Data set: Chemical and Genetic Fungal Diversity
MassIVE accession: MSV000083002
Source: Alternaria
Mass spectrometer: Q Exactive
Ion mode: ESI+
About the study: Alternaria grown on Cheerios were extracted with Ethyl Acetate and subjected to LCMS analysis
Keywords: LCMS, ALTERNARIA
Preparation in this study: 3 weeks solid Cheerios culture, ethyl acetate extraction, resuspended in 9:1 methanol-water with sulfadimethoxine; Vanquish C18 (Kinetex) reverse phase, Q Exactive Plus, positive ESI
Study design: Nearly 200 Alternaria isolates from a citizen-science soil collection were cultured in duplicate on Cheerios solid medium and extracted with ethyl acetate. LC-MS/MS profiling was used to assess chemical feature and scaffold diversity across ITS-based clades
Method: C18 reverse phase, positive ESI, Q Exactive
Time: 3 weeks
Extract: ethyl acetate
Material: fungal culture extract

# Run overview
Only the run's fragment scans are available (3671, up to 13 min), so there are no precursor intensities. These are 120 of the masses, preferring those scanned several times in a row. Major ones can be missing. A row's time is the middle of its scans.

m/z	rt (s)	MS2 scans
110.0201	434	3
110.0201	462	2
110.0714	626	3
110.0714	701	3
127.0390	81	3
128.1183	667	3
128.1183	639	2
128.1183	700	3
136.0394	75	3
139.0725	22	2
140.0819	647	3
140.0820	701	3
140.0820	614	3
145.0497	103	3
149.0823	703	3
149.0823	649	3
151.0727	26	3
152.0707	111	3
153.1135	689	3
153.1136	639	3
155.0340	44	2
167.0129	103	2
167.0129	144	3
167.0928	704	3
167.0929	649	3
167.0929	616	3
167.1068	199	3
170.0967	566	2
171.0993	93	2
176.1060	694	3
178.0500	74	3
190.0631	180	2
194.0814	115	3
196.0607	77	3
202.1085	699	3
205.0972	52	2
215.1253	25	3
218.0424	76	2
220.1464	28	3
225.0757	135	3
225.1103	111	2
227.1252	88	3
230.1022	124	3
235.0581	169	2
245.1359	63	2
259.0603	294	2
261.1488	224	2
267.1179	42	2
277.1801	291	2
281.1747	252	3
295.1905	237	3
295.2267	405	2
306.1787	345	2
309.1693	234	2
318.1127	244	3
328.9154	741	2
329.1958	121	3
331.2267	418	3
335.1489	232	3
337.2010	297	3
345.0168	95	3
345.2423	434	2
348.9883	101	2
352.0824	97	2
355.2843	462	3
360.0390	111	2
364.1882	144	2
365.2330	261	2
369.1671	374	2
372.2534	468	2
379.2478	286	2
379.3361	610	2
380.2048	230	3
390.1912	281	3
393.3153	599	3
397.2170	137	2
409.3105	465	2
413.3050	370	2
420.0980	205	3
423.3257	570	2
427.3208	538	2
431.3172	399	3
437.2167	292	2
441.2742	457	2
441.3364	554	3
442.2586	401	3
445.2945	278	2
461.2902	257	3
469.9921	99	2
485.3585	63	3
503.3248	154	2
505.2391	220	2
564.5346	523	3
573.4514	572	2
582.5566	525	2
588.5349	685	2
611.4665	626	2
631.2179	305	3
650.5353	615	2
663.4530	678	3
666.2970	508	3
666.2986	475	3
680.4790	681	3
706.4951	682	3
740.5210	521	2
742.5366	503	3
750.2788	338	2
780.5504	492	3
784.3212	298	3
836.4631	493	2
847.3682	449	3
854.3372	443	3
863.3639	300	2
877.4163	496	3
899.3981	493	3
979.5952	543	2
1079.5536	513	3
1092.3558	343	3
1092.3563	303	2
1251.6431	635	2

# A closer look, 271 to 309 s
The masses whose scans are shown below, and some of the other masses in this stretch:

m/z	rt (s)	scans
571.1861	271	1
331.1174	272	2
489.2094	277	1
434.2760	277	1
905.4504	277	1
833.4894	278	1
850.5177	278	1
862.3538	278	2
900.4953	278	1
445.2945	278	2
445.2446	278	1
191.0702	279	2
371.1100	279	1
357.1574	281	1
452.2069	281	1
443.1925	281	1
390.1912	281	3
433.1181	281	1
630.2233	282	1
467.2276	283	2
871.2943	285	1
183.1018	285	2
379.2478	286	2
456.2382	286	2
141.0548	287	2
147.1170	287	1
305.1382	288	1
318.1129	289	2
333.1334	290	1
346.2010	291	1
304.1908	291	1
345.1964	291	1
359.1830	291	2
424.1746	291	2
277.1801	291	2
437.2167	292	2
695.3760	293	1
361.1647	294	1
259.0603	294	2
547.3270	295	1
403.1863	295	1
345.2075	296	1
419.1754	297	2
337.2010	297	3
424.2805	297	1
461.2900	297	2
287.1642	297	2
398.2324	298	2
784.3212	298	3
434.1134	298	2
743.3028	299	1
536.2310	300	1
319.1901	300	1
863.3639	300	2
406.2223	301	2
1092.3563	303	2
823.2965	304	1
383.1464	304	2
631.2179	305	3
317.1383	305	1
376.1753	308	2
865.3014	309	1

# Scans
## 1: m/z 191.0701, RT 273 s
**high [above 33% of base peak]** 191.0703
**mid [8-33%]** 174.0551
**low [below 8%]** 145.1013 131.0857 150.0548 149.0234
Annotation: Tentative composition C11H11O3+. This scan alone may not settle the call.

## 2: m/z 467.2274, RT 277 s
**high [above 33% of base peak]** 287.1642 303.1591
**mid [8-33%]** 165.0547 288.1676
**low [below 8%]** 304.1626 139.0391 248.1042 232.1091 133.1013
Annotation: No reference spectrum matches. Ranked ion formulas (unconfirmed): C24H35O9+, score 0.83. If right, neutral C24H34O9, [M+H]+. Assuming C24H35O9+: assigned product ions: 303.1591 C18H23O4+, 287.1642 C18H23O3+, 165.0547 C9H9O3+, 139.0391 C7H7O3+, 133.1013 C10H13+. Mass differences fit C6H12O6 to 287.1642.

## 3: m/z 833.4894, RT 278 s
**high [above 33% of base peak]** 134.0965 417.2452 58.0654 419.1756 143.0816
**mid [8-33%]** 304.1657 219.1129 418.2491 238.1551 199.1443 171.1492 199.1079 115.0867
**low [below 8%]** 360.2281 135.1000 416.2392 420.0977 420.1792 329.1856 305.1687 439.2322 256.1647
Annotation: Tentative composition C44H65N8O8+.
Peak assignments:
  m/z 58.0654 C3H8N+
  m/z 115.0867 C5H11N2O+
  m/z 134.0965 C9H12N+
  m/z 143.0816 C6H11N2O2+
  m/z 171.1492 C9H19N2O+
  m/z 199.1079 C9H15N2O3+
  m/z 199.1443 C10H19N2O2+
  m/z 219.1129 C12H15N2O2+
  m/z 238.1551 C12H20N3O2+
  m/z 304.1657 C16H22N3O3+
  m/z 329.1856 C19H25N2O3+
  m/z 360.2281 C20H30N3O3+
  m/z 416.2392 C19H34N3O7+
  m/z 417.2452 C17H33N6O6+
  m/z 419.1756 C28H23N2O2+
  m/z 420.0977 C25H14N3O4+
  m/z 439.2322 C23H35O8+

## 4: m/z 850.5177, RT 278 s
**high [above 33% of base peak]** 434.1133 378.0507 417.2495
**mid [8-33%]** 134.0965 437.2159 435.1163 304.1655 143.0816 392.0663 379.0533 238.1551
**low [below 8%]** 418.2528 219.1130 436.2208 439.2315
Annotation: C44H68N9O8+; most likely C22H32N4O4 as [2M+NH4]+. No structure assigned. Another ion of the same compound would help confirm this.
Peak assignments:
  m/z 134.0965 C9H12N+
  m/z 143.0816 C6H11N2O2+
  m/z 219.1130 C12H15N2O2+
  m/z 238.1551 C12H20N3O2+
  m/z 304.1655 C16H22N3O3+
  m/z 434.1133 C26H16N3O4+
  m/z 436.2208 C21H26N9O2+

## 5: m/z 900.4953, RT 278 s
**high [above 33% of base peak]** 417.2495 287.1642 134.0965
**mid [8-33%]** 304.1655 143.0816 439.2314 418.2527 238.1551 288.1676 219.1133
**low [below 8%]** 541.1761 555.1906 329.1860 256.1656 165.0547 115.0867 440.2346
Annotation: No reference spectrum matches. Formula: undetermined. Fragments with one fitting formula: 143.0816 C6H11N2O2+, 134.0965 C9H12N+.

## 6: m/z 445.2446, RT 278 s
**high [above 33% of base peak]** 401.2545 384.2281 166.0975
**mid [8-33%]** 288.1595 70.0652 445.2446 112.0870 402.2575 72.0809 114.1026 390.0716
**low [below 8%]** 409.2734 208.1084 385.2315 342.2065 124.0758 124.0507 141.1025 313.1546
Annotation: Tentative composition C23H33N4O5+.
Peak assignments:
  m/z 70.0652 C4H8N+
  m/z 72.0809 C4H10N+
  m/z 112.0870 C5H10N3+
  m/z 114.1026 C5H12N3+
  m/z 124.0507 C5H6N3O+
  m/z 124.0758 C7H10NO+
  m/z 141.1025 C7H13N2O+
  m/z 166.0975 C8H12N3O+
  m/z 208.1084 C10H14N3O2+
  m/z 288.1595 C17H22NO3+
  m/z 313.1546 C18H21N2O3+
  m/z 342.2065 C21H28NO3+
  m/z 384.2281 C22H30N3O3+
  m/z 401.2545 C22H33N4O3+
  m/z 445.2446 precursor

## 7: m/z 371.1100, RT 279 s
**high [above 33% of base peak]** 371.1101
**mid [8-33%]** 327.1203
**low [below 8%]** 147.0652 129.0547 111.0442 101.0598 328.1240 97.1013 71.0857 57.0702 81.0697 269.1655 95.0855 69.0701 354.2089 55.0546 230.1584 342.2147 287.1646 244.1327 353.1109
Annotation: C18H20NaO7+; most likely C18H20O7 as [M+Na]+. No structure assigned. This scan alone may not settle the call.
Peak assignments:
  m/z 55.0546 C4H7+
  m/z 57.0702 C4H9+
  m/z 69.0701 C5H9+
  m/z 71.0857 C5H11+
  m/z 81.0697 C6H9+
  m/z 95.0855 C7H11+
  m/z 97.1013 C7H13+
  m/z 101.0598 C5H9O2+
  m/z 111.0442 C6H7O2+
  m/z 129.0547 C6H9O3+
  m/z 147.0652 C6H11O4+
  m/z 327.1203 C17H20NaO5+
  m/z 371.1101 precursor

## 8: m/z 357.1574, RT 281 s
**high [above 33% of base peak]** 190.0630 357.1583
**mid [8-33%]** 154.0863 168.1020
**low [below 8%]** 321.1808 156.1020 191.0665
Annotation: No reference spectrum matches. Ranked ion formulas (unconfirmed): C16H26N2O5P+, score 0.19. Fragments with one fitting formula: 168.1020 C9H14NO2+, 156.1020 C8H14NO2+, 154.0863 C8H12NO2+.

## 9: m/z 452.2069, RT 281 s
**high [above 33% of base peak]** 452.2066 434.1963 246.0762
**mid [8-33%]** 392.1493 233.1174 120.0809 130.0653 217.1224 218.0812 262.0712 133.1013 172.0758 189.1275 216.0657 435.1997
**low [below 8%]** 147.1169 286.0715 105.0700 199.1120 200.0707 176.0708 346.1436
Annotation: The ion is C26H30NO6+.
Peak assignments:
  m/z 105.0700 C8H9+
  m/z 120.0809 C8H10N+
  m/z 130.0653 C9H8N+
  m/z 133.1013 C10H13+
  m/z 147.1169 C11H15+
  m/z 172.0758 C11H10NO+
  m/z 176.0708 C10H10NO2+
  m/z 189.1275 C13H17O+
  m/z 199.1120 C14H15O+
  m/z 200.0707 C12H10NO2+
  m/z 216.0657 C12H10NO3+
  m/z 217.1224 C14H17O2+
  m/z 218.0812 C12H12NO3+
  m/z 233.1174 C14H17O3+
  m/z 246.0762 C13H12NO4+
  m/z 262.0712 C13H12NO5+
  m/z 286.0715 C15H12NO5+
  m/z 346.1436 C22H20NO3+
  m/z 392.1493 C23H22NO5+
  m/z 434.1963 C26H28NO5+
  m/z 452.2066 precursor

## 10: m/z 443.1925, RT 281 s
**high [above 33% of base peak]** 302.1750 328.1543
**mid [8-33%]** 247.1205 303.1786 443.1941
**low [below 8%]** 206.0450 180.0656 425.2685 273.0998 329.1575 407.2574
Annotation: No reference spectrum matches. Ranked ion formulas (unconfirmed): C22H27N4O6+, score 0.65. If right, neutral C22H26N4O6, [M+H]+. Assuming C22H27N4O6+: assigned product ions: 328.1543 C19H22NO4+, 302.1750 C18H24NO3+, 206.0450 C10H8NO4+, 180.0656 C9H10NO3+.

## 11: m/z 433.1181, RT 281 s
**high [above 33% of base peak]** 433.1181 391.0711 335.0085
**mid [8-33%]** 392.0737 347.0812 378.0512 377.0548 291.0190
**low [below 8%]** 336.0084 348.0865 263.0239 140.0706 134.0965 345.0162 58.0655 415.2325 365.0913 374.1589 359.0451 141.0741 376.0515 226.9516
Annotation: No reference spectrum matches. Formula: undetermined. Mass differences fit C3H6 to 391.0711, C4H8 to 377.0548. Fragments with one fitting formula: 140.0706 C7H10NO2+, 134.0965 C9H12N+, 58.0655 C3H8N+.

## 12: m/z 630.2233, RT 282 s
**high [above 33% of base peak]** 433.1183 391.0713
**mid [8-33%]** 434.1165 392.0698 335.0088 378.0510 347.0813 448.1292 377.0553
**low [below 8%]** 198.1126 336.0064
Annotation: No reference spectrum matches. Ranked ion formulas (unconfirmed): C37H32N3O7+, score 0.10.

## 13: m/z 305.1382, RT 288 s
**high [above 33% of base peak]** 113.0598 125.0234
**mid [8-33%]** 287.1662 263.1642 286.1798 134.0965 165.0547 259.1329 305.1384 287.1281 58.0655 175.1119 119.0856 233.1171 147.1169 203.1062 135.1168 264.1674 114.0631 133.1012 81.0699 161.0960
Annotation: The ion is C17H21O5+.
Peak assignments:
  m/z 81.0699 C6H9+
  m/z 113.0598 C6H9O2+
  m/z 119.0856 C9H11+
  m/z 125.0234 C6H5O3+
  m/z 133.1012 C10H13+
  m/z 135.1168 C10H15+
  m/z 147.1169 C11H15+
  m/z 161.0960 C11H13O+
  m/z 165.0547 C9H9O3+
  m/z 175.1119 C12H15O+
  m/z 203.1062 C13H15O2+
  m/z 233.1171 C14H17O3+
  m/z 259.1329 C16H19O3+
  m/z 287.1281 C17H19O4+
  m/z 305.1384 precursor

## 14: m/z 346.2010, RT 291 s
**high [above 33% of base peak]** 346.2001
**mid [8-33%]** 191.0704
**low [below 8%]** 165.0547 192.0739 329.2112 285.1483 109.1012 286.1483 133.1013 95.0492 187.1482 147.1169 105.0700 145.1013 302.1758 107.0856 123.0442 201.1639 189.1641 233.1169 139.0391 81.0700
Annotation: Tentative composition C20H28NO4+.
Peak assignments:
  m/z 81.0700 C6H9+
  m/z 95.0492 C6H7O+
  m/z 105.0700 C8H9+
  m/z 107.0856 C8H11+
  m/z 109.1012 C8H13+
  m/z 123.0442 C7H7O2+
  m/z 133.1013 C10H13+
  m/z 139.0391 C7H7O3+
  m/z 145.1013 C11H13+
  m/z 147.1169 C11H15+
  m/z 165.0547 C9H9O3+
  m/z 187.1482 C14H19+
  m/z 189.1641 C14H21+
  m/z 191.0704 C11H11O3+
  m/z 201.1639 C15H21+
  m/z 233.1169 C14H17O3+
  m/z 285.1483 C18H21O3+
  m/z 302.1758 C18H24NO3+
  m/z 346.2001 precursor

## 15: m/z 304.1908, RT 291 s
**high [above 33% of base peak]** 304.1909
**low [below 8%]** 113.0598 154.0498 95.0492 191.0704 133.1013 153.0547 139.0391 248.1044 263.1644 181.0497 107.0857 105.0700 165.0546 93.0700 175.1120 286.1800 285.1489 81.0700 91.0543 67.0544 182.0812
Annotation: The ion is C18H26NO3+.
Peak assignments:
  m/z 67.0544 C5H7+
  m/z 81.0700 C6H9+
  m/z 91.0543 C7H7+
  m/z 93.0700 C7H9+
  m/z 95.0492 C6H7O+
  m/z 105.0700 C8H9+
  m/z 107.0857 C8H11+
  m/z 113.0598 C6H9O2+
  m/z 133.1013 C10H13+
  m/z 139.0391 C7H7O3+
  m/z 153.0547 C8H9O3+
  m/z 154.0498 C7H8NO3+
  m/z 165.0546 C9H9O3+
  m/z 175.1120 C12H15O+
  m/z 182.0812 C9H12NO3+
  m/z 191.0704 C11H11O3+
  m/z 263.1644 C16H23O3+
  m/z 286.1800 C18H24NO2+
  m/z 304.1909 precursor

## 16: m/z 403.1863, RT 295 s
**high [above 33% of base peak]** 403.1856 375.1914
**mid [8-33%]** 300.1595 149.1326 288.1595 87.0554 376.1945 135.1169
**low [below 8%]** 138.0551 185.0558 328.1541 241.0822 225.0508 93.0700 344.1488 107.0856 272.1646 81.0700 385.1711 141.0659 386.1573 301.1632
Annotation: C21H27N2O6+; most likely C21H26N2O6 as [M+H]+. No structure assigned.
Peak assignments:
  m/z 81.0700 C6H9+
  m/z 87.0554 C3H7N2O+
  m/z 93.0700 C7H9+
  m/z 107.0856 C8H11+
  m/z 135.1169 C10H15+
  m/z 138.0551 C7H8NO2+
  m/z 141.0659 C6H9N2O2+
  m/z 149.1326 C11H17+
  m/z 185.0558 C7H9N2O4+
  m/z 225.0508 C9H9N2O5+
  m/z 241.0822 C10H13N2O5+
  m/z 272.1646 C17H22NO2+
  m/z 288.1595 C17H22NO3+
  m/z 300.1595 C18H22NO3+
  m/z 328.1541 C19H22NO4+
  m/z 344.1488 C19H22NO5+
  m/z 375.1914 C20H27N2O5+
  m/z 403.1856 precursor

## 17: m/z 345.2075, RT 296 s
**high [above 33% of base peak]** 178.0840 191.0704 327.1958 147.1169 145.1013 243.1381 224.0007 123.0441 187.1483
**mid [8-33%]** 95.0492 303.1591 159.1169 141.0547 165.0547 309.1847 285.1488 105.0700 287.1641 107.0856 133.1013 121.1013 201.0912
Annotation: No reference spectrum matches. Formula: undetermined. Mass differences fit H2O to 327.1958. Fragments with one fitting formula: 159.1169 C12H15+, 147.1169 C11H15+, 145.1013 C11H13+, 141.0547 C7H9O3+, 133.1013 C10H13+, 123.0441 C7H7O2+, 121.1013 C9H13+, 107.0856 C8H11+, 105.0700 C8H9+, 95.0492 C6H7O+.

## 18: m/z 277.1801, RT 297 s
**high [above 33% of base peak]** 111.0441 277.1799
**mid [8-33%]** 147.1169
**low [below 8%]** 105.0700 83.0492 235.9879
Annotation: C17H25O3+; most likely C17H24O3 as [M+H]+. No structure assigned.
Peak assignments:
  m/z 83.0492 C5H7O+
  m/z 105.0700 C8H9+
  m/z 111.0441 C6H7O2+
  m/z 147.1169 C11H15+
  m/z 277.1799 precursor

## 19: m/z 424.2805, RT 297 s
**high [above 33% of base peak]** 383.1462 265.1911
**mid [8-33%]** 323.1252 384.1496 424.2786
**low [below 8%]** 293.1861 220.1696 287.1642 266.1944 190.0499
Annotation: Tentative composition C22H38N3O5+. This scan alone may not settle the call. Much of the strong signal is not assigned to this ion.

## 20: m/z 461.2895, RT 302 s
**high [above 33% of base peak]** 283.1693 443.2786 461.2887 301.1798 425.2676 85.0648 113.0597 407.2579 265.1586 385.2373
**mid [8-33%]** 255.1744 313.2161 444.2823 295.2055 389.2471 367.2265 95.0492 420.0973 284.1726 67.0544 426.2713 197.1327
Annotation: The ion is C27H41O6+.
Peak assignments:
  m/z 67.0544 C5H7+
  m/z 85.0648 C5H9O+
  m/z 95.0492 C6H7O+
  m/z 113.0597 C6H9O2+
  m/z 197.1327 C15H17+
  m/z 255.1744 C18H23O+
  m/z 283.1693 C19H23O2+
  m/z 295.2055 C21H27O+
  m/z 301.1798 C19H25O3+
  m/z 313.2161 C21H29O2+
  m/z 367.2265 C24H31O3+
  m/z 385.2373 C24H33O4+
  m/z 389.2471 C27H33O2+
  m/z 407.2579 C27H35O3+
  m/z 425.2676 C27H37O4+
  m/z 443.2786 C27H39O5+
  m/z 461.2887 precursor

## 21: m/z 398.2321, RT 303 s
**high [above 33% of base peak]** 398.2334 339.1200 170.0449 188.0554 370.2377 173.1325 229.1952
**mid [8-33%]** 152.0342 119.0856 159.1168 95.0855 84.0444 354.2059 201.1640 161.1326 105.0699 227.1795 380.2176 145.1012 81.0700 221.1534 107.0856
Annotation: C24H32NO4+; most likely C24H31NO4 as [M+H]+. No structure assigned.
Peak assignments:
  m/z 81.0700 C6H9+
  m/z 84.0444 C4H6NO+
  m/z 95.0855 C7H11+
  m/z 105.0699 C8H9+
  m/z 107.0856 C8H11+
  m/z 119.0856 C9H11+
  m/z 145.1012 C11H13+
  m/z 152.0342 C7H6NO3+
  m/z 159.1168 C12H15+
  m/z 161.1326 C12H17+
  m/z 170.0449 C7H8NO4+
  m/z 173.1325 C13H17+
  m/z 201.1640 C15H21+
  m/z 221.1534 C14H21O2+
  m/z 227.1795 C17H23+
  m/z 229.1952 C17H25+
  m/z 354.2059 C22H28NO3+
  m/z 370.2377 C23H32NO3+
  m/z 398.2334 precursor

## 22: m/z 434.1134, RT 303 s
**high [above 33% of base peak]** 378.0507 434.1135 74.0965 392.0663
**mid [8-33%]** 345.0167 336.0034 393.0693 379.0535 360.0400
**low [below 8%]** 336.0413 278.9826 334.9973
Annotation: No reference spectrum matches. Formula: undetermined. Mass differences fit C3H6 to 392.0663, C4H8 to 378.0507. Fragments with one fitting formula: 74.0965 C4H12N+.

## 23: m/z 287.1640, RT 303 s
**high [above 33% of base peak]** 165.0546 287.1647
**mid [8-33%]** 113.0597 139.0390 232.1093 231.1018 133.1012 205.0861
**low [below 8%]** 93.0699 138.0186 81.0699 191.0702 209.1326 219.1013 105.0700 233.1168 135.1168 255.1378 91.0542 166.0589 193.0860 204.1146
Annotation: The ion is C18H23O3+.
Peak assignments:
  m/z 81.0699 C6H9+
  m/z 91.0542 C7H7+
  m/z 93.0699 C7H9+
  m/z 105.0700 C8H9+
  m/z 113.0597 C6H9O2+
  m/z 133.1012 C10H13+
  m/z 135.1168 C10H15+
  m/z 139.0390 C7H7O3+
  m/z 165.0546 C9H9O3+
  m/z 191.0702 C11H11O3+
  m/z 193.0860 C11H13O3+
  m/z 205.0861 C12H13O3+
  m/z 209.1326 C16H17+
  m/z 219.1013 C13H15O3+
  m/z 231.1018 C14H15O3+
  m/z 232.1093 C14H16O3+•
  m/z 233.1168 C14H17O3+
  m/z 255.1378 C17H19O2+
  m/z 287.1647 precursor

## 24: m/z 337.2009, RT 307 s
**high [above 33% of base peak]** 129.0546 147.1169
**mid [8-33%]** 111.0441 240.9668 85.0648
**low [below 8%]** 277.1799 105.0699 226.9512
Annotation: Tentative composition C19H29O5+.
Peak assignments:
  m/z 85.0648 C5H9O+
  m/z 105.0699 C8H9+
  m/z 111.0441 C6H7O2+
  m/z 129.0546 C6H9O3+
  m/z 147.1169 C11H15+
  m/z 277.1799 C17H25O3+

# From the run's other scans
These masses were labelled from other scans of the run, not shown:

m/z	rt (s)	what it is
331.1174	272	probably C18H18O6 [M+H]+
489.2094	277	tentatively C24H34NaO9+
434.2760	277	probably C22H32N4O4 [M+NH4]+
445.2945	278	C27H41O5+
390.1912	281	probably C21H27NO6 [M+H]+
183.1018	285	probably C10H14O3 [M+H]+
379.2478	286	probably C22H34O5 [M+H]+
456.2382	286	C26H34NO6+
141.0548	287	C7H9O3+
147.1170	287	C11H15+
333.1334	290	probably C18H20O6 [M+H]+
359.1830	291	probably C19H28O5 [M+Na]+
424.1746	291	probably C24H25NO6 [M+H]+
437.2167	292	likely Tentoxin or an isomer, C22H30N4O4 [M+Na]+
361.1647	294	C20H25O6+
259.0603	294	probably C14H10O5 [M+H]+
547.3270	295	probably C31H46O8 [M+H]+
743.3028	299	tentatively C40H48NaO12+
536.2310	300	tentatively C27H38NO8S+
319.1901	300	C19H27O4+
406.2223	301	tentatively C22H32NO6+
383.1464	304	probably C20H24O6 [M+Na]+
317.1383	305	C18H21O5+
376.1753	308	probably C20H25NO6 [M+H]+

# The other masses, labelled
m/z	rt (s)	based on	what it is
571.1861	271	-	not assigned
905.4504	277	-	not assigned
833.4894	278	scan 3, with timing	probably [2M+H]+ of the molecule that gives 434.2760 (C22H32N4O4)
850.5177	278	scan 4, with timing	probably [2M+NH4]+ of the molecule that gives 434.2760 (C22H32N4O4)
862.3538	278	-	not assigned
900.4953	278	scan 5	not assigned
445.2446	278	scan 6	tentatively C23H33N4O5+
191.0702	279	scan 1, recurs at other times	tentatively C11H11O3+ (perhaps background, or a peak's tail)
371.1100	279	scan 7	probably C18H20O7 [M+Na]+
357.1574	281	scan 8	not assigned
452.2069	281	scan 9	C26H30NO6+
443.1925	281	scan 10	not assigned
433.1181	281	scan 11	not assigned
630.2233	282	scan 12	not assigned
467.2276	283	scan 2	not assigned
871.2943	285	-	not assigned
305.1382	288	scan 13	C17H21O5+
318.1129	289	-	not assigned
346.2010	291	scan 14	tentatively C20H28NO4+
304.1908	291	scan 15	C18H26NO3+
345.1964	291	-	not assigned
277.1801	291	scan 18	probably C17H24O3 [M+H]+
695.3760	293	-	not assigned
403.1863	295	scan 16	probably C21H26N2O6 [M+H]+
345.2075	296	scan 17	not assigned
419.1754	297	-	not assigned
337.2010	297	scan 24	tentatively C19H29O5+
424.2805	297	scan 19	tentatively C22H38N3O5+ (the spectrum may be mixed)
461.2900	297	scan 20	C27H41O6+
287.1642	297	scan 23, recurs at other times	C18H23O3+ (perhaps background, or a peak's tail)
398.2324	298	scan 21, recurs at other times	probably C24H31NO4 [M+H]+ (perhaps background, or a peak's tail)
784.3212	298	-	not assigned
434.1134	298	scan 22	not assigned
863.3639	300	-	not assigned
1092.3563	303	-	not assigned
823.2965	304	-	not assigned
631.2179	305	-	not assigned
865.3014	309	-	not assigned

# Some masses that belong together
- At 277 s, 3 masses probably come from one molecule, C22H32N4O4: 434.2760 [M+NH4]+, 833.4894 [2M+H]+ and 850.5177 [2M+NH4]+.